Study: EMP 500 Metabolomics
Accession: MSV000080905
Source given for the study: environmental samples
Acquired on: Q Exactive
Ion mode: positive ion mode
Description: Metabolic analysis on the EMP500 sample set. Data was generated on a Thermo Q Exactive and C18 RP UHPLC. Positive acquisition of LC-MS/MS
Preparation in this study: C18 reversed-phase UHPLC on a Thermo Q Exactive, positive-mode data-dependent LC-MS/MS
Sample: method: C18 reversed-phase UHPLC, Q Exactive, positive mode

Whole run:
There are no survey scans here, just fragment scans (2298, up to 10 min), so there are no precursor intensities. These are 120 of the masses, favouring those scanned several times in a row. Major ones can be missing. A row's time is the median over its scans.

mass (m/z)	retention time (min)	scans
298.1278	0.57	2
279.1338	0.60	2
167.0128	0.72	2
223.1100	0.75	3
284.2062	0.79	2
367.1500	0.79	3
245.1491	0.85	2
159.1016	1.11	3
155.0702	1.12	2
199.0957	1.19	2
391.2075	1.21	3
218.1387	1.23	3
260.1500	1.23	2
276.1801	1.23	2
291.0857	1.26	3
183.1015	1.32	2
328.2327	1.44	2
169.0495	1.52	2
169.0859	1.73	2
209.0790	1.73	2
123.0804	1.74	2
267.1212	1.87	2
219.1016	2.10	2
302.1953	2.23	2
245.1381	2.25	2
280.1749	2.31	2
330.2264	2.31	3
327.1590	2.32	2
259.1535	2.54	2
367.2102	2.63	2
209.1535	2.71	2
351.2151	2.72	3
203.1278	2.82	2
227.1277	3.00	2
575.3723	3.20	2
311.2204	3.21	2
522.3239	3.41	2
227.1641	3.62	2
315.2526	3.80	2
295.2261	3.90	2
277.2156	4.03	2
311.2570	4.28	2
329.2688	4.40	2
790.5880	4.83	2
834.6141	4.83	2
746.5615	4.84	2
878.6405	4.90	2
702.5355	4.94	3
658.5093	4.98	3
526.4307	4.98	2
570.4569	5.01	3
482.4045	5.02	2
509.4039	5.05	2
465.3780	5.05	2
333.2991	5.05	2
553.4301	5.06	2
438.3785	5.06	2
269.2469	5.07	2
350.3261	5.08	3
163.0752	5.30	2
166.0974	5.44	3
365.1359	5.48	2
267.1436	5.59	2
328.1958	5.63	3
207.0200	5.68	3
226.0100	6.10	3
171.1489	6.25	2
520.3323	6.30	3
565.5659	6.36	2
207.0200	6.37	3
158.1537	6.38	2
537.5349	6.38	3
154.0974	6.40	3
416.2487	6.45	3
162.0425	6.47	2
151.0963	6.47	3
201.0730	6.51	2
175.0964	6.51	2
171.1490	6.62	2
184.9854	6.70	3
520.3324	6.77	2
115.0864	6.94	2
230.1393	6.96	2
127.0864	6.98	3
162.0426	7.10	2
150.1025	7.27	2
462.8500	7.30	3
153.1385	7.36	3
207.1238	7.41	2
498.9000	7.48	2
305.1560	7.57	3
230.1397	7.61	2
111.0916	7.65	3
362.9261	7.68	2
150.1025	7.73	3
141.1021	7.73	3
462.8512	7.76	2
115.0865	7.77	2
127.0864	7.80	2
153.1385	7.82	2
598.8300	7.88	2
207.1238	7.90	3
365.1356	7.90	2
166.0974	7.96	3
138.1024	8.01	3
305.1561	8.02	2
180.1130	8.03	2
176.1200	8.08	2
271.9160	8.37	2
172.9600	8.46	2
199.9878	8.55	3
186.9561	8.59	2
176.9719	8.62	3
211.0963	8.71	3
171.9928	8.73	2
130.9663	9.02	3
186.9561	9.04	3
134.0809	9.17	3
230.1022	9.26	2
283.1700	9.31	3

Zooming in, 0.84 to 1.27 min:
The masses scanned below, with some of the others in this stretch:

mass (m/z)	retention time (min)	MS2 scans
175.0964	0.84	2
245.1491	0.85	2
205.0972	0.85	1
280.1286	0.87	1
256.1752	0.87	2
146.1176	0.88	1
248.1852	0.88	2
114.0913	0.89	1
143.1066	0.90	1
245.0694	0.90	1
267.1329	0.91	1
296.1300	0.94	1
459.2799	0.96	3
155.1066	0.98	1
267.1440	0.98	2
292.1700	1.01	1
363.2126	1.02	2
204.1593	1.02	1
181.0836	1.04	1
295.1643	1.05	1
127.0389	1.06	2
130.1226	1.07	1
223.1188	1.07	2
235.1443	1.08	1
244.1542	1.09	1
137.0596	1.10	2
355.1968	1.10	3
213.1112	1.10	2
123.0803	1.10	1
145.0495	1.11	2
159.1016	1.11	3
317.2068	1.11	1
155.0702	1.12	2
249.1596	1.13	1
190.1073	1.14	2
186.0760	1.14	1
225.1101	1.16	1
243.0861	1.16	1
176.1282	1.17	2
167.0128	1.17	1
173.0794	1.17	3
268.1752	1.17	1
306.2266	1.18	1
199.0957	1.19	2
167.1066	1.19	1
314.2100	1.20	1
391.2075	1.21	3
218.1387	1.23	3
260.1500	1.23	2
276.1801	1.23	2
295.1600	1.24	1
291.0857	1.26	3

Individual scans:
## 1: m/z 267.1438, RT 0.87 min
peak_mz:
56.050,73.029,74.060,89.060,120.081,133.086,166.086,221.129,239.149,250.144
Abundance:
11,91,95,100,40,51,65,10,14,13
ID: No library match. No confident formula. Neutral losses: CO to 239.149. Small ions: 120.081 C8H10N+, 89.060 C4H9O2+, 74.060 C3H8NO+, 73.029 C3H5O2+, 56.050 C3H6N+. Often a marker: 120.081 (phenylalanine immonium), 89.060 (polyethylene glycol unit); isomers are possible.

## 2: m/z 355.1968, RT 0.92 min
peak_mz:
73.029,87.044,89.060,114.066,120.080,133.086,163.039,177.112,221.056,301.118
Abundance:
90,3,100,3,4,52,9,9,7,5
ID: Ion C15H31O9+, likely [M+H]+ of C15H30O9; structure open. (p = 0.96).
Peaks:
  73.029: C3H5O2+
  89.060: C4H9O2+
  133.086: C6H13O3+
  163.039: C9H7O3+
  177.112: C8H17O4+
Candidates for C15H30O9 [M+H]+, with the chance of each:
  O=COCCOCCOCCOCCOCCOCCOCCO (in silico) 22%
  something else 78%

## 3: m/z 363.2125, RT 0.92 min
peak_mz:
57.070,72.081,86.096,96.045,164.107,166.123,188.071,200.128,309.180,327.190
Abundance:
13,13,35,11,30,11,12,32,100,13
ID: Ion C16H31N2O7+, likely [M+H]+ of C16H30N2O7; structure open. (p = 0.96).
Peaks:
  57.070: C4H9+
  72.081: C4H10N+
  86.096: C5H12N+
  96.045: C5H6NO+
  164.107: C10H14NO+
  166.123: C10H16NO+
  188.071: C11H10NO2+
  200.128: C10H18NO3+
  309.180: C16H25N2O4+

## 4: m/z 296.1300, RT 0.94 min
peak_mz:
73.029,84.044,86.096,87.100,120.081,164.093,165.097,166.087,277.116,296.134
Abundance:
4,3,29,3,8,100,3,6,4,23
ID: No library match. No confident formula. Small ions: 120.081 C8H10N+, 86.096 C5H12N+. Often a marker: 86.096 (leucine or isoleucine immonium); isomers are possible.

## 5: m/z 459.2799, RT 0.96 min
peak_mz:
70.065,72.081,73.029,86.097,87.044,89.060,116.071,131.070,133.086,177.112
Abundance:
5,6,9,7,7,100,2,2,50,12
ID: [M+H]+ of C20H42O11; best candidate, uncertain: decaethylene glycol, OCCOCCOCCOCCOCCOCCOCCOCCOCCOCCO. (p = 0.66).
Peaks:
  73.029: C3H5O2+
  87.044: C4H7O2+
  89.060: C4H9O2+
  133.086: C6H13O3+
  177.112: C8H17O4+
Candidates for C20H42O11 [M+H]+, with the chance of each:
  decaethylene glycol, OCCOCCOCCOCCOCCOCCOCCOCCOCCOCCO 66%
  something else 34%

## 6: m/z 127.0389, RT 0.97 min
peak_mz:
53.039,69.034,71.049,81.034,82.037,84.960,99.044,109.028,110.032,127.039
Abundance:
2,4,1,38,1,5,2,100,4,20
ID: Composition C6H7O3+; not identified further. (p = 1.00).
Peaks:
  69.034: C4H5O+
  81.034: C5H5O+
  109.028: C6H5O2+
  127.039: C6H7O3+ (precursor)

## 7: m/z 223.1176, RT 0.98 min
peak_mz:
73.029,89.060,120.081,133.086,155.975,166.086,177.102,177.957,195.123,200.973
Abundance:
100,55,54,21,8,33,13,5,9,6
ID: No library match. No confident formula. Small ions: 120.081 C8H10N+, 89.060 C4H9O2+, 73.029 C3H5O2+. Often a marker: 120.081 (phenylalanine immonium), 89.060 (polyethylene glycol unit); isomers are possible.

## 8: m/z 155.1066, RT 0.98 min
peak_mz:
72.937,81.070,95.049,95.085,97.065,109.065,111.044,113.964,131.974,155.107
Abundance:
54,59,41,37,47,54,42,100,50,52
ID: Ion C9H15O2+, likely [M+H]+ of C9H14O2; structure open. (p = 0.89).
Peaks:
  81.070: C6H9+
  95.049: C6H7O+
  95.085: C7H11+
  97.065: C6H9O+
  109.065: C7H9O+
  111.044: C6H7O2+
  155.107: C9H15O2+ (precursor)

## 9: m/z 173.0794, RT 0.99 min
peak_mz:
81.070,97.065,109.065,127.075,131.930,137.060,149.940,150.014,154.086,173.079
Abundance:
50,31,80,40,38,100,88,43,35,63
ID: Best ion formula, uncertain: C6H14NaO4+. This scan alone may not settle the call.

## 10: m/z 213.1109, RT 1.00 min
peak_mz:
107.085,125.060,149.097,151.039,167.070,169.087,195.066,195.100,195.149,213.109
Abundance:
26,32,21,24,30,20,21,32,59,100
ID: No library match. No confident formula. Neutral losses: H2O to 195.100, C2H6O to 167.070. Small ions: 169.087 C9H13O3+, 149.097 C10H13O+, 107.085 C8H11+.

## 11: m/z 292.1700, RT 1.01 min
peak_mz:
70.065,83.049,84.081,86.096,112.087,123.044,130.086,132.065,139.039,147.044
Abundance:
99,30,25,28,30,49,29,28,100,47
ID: Best ion formula, uncertain: C20H22NO+. Much of the strong signal is not assigned to this ion.

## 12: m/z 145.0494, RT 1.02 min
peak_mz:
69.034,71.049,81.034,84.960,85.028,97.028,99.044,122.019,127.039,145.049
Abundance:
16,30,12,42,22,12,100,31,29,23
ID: Best ion formula, uncertain: C6H9O4+. (p = 0.88).
Peaks:
  69.034: C4H5O+
  71.049: C4H7O+
  81.034: C5H5O+
  85.028: C4H5O2+
  97.028: C5H5O2+
  99.044: C5H7O2+
  127.039: C6H7O3+
  145.049: C6H9O4+ (precursor)

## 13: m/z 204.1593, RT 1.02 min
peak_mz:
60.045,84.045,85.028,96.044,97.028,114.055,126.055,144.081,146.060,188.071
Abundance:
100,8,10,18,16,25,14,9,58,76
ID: Best ion formula, uncertain: C10H22NO3+. Much of the strong signal is not assigned to this ion.

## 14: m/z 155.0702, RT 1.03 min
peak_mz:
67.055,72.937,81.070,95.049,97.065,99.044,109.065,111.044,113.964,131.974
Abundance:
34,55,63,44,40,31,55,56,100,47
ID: Composition C8H11O3+; not identified further. (p = 1.00).
Peaks:
  67.055: C5H7+
  81.070: C6H9+
  95.049: C6H7O+
  97.065: C6H9O+
  99.044: C5H7O2+
  109.065: C7H9O+
  111.044: C6H7O2+

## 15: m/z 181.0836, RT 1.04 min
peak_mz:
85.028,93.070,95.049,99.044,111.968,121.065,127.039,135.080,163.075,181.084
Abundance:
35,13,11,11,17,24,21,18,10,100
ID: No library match. Candidate ion formulas, none certain: C8H14NaO3+ 0.13. Small ions: 85.028 C4H5O2+.

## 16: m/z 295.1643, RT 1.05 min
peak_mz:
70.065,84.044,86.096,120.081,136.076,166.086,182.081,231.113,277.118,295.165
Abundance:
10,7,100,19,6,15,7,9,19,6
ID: [M+H]+ of C15H22N2O4; a weak lead is H-Leu-Tyr-OH, CC(C)CC(N)C(=O)NC(Cc1ccc(O)cc1)C(=O)O or something close to it. (p = 0.55).
Peaks:
  70.065: C4H8N+
  84.044: C4H6NO+
  86.096: C5H12N+
  120.081: C8H10N+
  136.076: C8H10NO+
  166.086: C9H12NO2+
  182.081: C9H12NO3+
  231.113: C13H15N2O2+
  295.165: C15H23N2O4+ (precursor)

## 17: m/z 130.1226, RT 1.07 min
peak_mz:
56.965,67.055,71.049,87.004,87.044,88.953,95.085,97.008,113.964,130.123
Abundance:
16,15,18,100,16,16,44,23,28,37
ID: Ion C7H16NO+, likely [M+H]+ of C7H15NO; structure open. Much of the strong signal is not assigned to this ion.

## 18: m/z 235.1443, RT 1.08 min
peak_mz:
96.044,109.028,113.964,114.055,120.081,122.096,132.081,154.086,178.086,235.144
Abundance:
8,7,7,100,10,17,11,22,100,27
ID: Best ion formula, uncertain: C13H19N2O2+. (p = 0.84).
Peaks:
  96.044: C5H6NO+
  109.028: C6H5O2+
  114.055: C5H8NO2+
  120.081: C8H10N+
  122.096: C8H12N+
  132.081: C9H10N+
  154.086: C8H12NO2+
  178.086: C10H12NO2+
  235.144: C13H19N2O2+ (precursor)

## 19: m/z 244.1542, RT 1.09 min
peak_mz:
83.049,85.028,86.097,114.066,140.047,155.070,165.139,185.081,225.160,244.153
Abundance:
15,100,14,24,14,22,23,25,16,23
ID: Lipid: CAR 5:1 (C12H21NO4, [M+H]+).
Peaks:
  83.049: C5H7O+
  85.028: C4H5O2+
  86.097: C5H12N+
  140.047: C7H8O3+•
  155.070: C8H11O3+
  185.081: C9H13O4+
  244.153: C12H22NO4+ (precursor)

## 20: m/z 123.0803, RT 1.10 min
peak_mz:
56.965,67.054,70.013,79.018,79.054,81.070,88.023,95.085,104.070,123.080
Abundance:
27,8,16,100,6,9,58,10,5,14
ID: Ion C8H11O+, likely [M+H]+ of C8H10O; structure open.

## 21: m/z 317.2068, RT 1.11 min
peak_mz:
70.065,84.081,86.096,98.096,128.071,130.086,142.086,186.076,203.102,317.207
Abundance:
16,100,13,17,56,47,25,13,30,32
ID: Ion C15H29N2O5+, likely [M+H]+ of C15H28N2O5; structure open. (p = 0.85).
Peaks:
  70.065: C4H8N+
  84.081: C5H10N+
  86.096: C5H12N+
  98.096: C6H12N+
  128.071: C6H10NO2+
  130.086: C6H12NO2+
  142.086: C7H12NO2+
  186.076: C8H12NO4+
  203.102: C8H15N2O4+
  317.207: C15H29N2O5+ (precursor)

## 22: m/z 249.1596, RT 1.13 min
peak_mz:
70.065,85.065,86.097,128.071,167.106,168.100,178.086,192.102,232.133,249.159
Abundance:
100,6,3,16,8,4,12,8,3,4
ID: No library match. Candidate ion formulas, none certain: C14H21N2O2+ 0.87. If right, neutral C14H20N2O2, [M+H]+. If C14H21N2O2+: peaks explained: 192.102 C11H14NO2+, 178.086 C10H12NO2+, 167.106 C10H15O2+, 128.071 C6H10NO2+, 85.065 C5H9O+, 70.065 C4H8N+.

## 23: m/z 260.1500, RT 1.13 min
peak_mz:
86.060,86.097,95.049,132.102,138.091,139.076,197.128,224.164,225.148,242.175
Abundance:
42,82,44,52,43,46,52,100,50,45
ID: Ion C12H22NO5+, likely [M+H]+ of C12H21NO5; structure open. (p = 0.86). Likely class: Carboxylic acids and derivatives. This scan alone may not settle the call.
Peaks:
  86.060: C4H8NO+
  86.097: C5H12N+
  95.049: C6H7O+
  132.102: C6H14NO2+
  138.091: C8H12NO+
  139.076: C8H11O2+

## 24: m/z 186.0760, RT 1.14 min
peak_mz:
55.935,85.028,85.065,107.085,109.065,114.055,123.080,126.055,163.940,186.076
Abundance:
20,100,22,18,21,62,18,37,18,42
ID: Best ion formula, uncertain: C8H12NO4+. (p = 0.81).
Peaks:
  85.028: C4H5O2+
  85.065: C5H9O+
  109.065: C7H9O+
  114.055: C5H8NO2+
  126.055: C6H8NO2+
  186.076: C8H12NO4+ (precursor)

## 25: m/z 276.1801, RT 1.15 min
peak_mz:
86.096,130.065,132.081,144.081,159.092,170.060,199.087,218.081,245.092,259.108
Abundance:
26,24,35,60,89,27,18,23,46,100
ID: Best ion formula, uncertain: C13H26NO5+. This scan alone may not settle the call. Much of the strong signal is not assigned to this ion.

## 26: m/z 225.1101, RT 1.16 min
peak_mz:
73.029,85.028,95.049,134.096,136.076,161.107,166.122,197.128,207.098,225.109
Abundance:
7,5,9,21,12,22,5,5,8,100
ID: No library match. No confident formula. Small ions: 161.107 C10H13N2+, 134.096 C9H12N+, 85.028 C4H5O2+, 73.029 C3H5O2+.

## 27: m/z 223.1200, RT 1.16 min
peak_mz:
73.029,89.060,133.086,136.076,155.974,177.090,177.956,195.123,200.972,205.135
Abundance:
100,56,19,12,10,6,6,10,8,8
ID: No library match. No confident formula. Small ions: 136.076 C8H10NO+, 89.060 C4H9O2+, 73.029 C3H5O2+. Often a marker: 89.060 (polyethylene glycol unit); isomers are possible.

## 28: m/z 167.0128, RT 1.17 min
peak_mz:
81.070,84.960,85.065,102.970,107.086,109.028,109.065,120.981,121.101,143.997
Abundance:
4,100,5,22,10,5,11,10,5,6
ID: Probably not a sample metabolite as such: calcium adduct ion, CaC5H7N2O2+. (p = 0.54)

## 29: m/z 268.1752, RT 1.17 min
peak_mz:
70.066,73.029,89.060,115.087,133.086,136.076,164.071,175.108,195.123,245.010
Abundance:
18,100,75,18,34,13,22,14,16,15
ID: Ion C11H26NO6+, likely [M+NH4]+ of C11H22O6; structure open. (p = 0.70).
Peaks:
  73.029: C3H5O2+
  89.060: C4H9O2+
  133.086: C6H13O3+
  195.123: C8H19O5+
Candidates for C11H22O6 [M+NH4]+, with the chance of each:
  3-[2-[2-[2-(2-hydroxyethoxy)ethoxy]ethoxy]ethoxy]propanal, O=CCCOCCOCCOCCOCCO 7%
  OCCOCCOCCOCCC1OCCO1 (in silico) 5%
  something else 88%

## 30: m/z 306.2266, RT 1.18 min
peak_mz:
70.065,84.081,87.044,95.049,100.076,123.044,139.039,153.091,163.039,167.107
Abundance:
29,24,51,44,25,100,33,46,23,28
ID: Best ion formula, uncertain: C15H32NO5+. This spectrum alone may not be enough to confirm it. (p = 0.54).
Peaks:
  87.044: C4H7O2+
  95.049: C6H7O+
  123.044: C7H7O2+
  139.039: C7H7O3+
  153.091: C9H13O2+
  167.107: C10H15O2+

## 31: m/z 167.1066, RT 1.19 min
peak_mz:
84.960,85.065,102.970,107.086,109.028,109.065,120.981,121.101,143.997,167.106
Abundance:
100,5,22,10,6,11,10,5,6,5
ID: Ion C10H15O2+, likely [M+H]+ of C10H14O2; structure open. Much of the strong signal is not assigned to this ion.

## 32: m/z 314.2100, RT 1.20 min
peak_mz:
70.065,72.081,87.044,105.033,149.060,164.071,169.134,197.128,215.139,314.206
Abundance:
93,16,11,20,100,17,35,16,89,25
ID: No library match. No confident formula. Small ions: 87.044 C4H7O2+, 72.081 C4H10N+, 70.065 C4H8N+. Often a marker: 70.065 (proline immonium); isomers are possible.

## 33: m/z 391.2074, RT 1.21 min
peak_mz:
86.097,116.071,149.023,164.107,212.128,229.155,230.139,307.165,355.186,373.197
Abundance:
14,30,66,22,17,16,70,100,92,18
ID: Ion C17H31N2O8+, likely [M+H]+ of C17H30N2O8; structure open. This scan alone may not settle the call. (p = 0.87).
Peaks:
  86.097: C5H12N+
  116.071: C5H10NO2+
  149.023: C8H5O3+
  164.107: C10H14NO+
  212.128: C11H18NO3+
  229.155: C11H21N2O3+
  230.139: C11H20NO4+
  307.165: C16H23N2O4+
  355.186: C17H27N2O6+
  373.197: C17H29N2O7+
Candidates for C17H30N2O8 [M+H]+, with the chance of each:
  CC(C)CC(NCC(=O)C(O)C(O)C(O)CO)C(=O)N1CCCC1C(=O)O (in silico) 12%
  something else 88%

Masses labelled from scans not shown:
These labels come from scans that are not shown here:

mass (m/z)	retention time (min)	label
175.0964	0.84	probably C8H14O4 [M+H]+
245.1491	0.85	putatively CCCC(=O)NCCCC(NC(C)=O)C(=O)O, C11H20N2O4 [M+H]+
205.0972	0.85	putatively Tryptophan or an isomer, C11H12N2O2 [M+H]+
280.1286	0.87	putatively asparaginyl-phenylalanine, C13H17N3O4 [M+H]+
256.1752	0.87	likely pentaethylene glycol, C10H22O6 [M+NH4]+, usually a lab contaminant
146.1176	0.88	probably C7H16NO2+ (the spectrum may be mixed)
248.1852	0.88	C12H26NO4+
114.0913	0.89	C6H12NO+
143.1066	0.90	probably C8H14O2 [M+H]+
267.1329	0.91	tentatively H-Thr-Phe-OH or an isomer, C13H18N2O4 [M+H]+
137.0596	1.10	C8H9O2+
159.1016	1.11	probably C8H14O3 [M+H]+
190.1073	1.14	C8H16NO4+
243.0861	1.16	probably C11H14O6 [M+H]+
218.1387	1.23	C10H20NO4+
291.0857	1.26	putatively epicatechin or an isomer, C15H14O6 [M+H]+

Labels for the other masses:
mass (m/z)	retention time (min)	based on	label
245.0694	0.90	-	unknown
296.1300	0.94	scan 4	unknown
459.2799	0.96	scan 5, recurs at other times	tentatively decaethylene glycol, C20H42O11 [M+H]+, usually a lab contaminant (perhaps background, or a peak's tail)
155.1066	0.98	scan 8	probably C9H14O2 [M+H]+
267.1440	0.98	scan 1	unknown
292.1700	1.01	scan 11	tentatively C20H22NO+ (the spectrum may be mixed)
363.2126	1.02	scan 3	probably C16H30N2O7 [M+H]+
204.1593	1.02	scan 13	tentatively C10H22NO3+ (the spectrum may be mixed)
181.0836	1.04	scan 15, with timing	probably [M+Na]+ of the molecule that gives 159.1016 (C8H14O3)
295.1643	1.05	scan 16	tentatively H-Leu-Tyr-OH or an isomer, C15H22N2O4 [M+H]+
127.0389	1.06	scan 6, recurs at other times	C6H7O3+ (perhaps background, or a peak's tail)
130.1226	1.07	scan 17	probably C7H15NO [M+H]+ (the spectrum may be mixed)
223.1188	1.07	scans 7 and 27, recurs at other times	unknown (perhaps background, or a peak's tail)
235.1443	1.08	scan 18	tentatively C13H19N2O2+
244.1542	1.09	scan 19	CAR 5:1, C12H21NO4 [M+H]+
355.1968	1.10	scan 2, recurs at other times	probably C15H30O9 [M+H]+ (perhaps background, or a peak's tail)
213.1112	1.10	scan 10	unknown
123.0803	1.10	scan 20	probably C8H10O [M+H]+
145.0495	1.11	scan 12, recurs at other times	tentatively C6H9O4+ (perhaps background, or a peak's tail)
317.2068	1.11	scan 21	probably C15H28N2O5 [M+H]+
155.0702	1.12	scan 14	C8H11O3+
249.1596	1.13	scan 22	unknown
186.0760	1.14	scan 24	tentatively C8H12NO4+
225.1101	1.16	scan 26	unknown
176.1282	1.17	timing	probably [M+NH4]+ of the molecule that gives 159.1016 (C8H14O3)
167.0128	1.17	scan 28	probably a calcium adduct ion
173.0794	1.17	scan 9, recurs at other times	tentatively C6H14NaO4+ (perhaps background, or a peak's tail)
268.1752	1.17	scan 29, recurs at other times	probably C11H22O6 [M+NH4]+ (perhaps background, or a peak's tail)
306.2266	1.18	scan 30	tentatively C15H32NO5+
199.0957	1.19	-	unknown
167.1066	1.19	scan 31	probably C10H14O2 [M+H]+ (the spectrum may be mixed)
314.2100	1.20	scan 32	unknown
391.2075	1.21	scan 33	probably C17H30N2O8 [M+H]+
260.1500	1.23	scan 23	probably C12H21NO5 [M+H]+
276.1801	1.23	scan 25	tentatively C13H26NO5+ (the spectrum may be mixed)
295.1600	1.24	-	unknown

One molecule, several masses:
- At 1.11 min, 3 masses probably come from one molecule, C8H14O3: 159.1016 [M+H]+, 181.0836 [M+Na]+ and 176.1282 [M+NH4]+.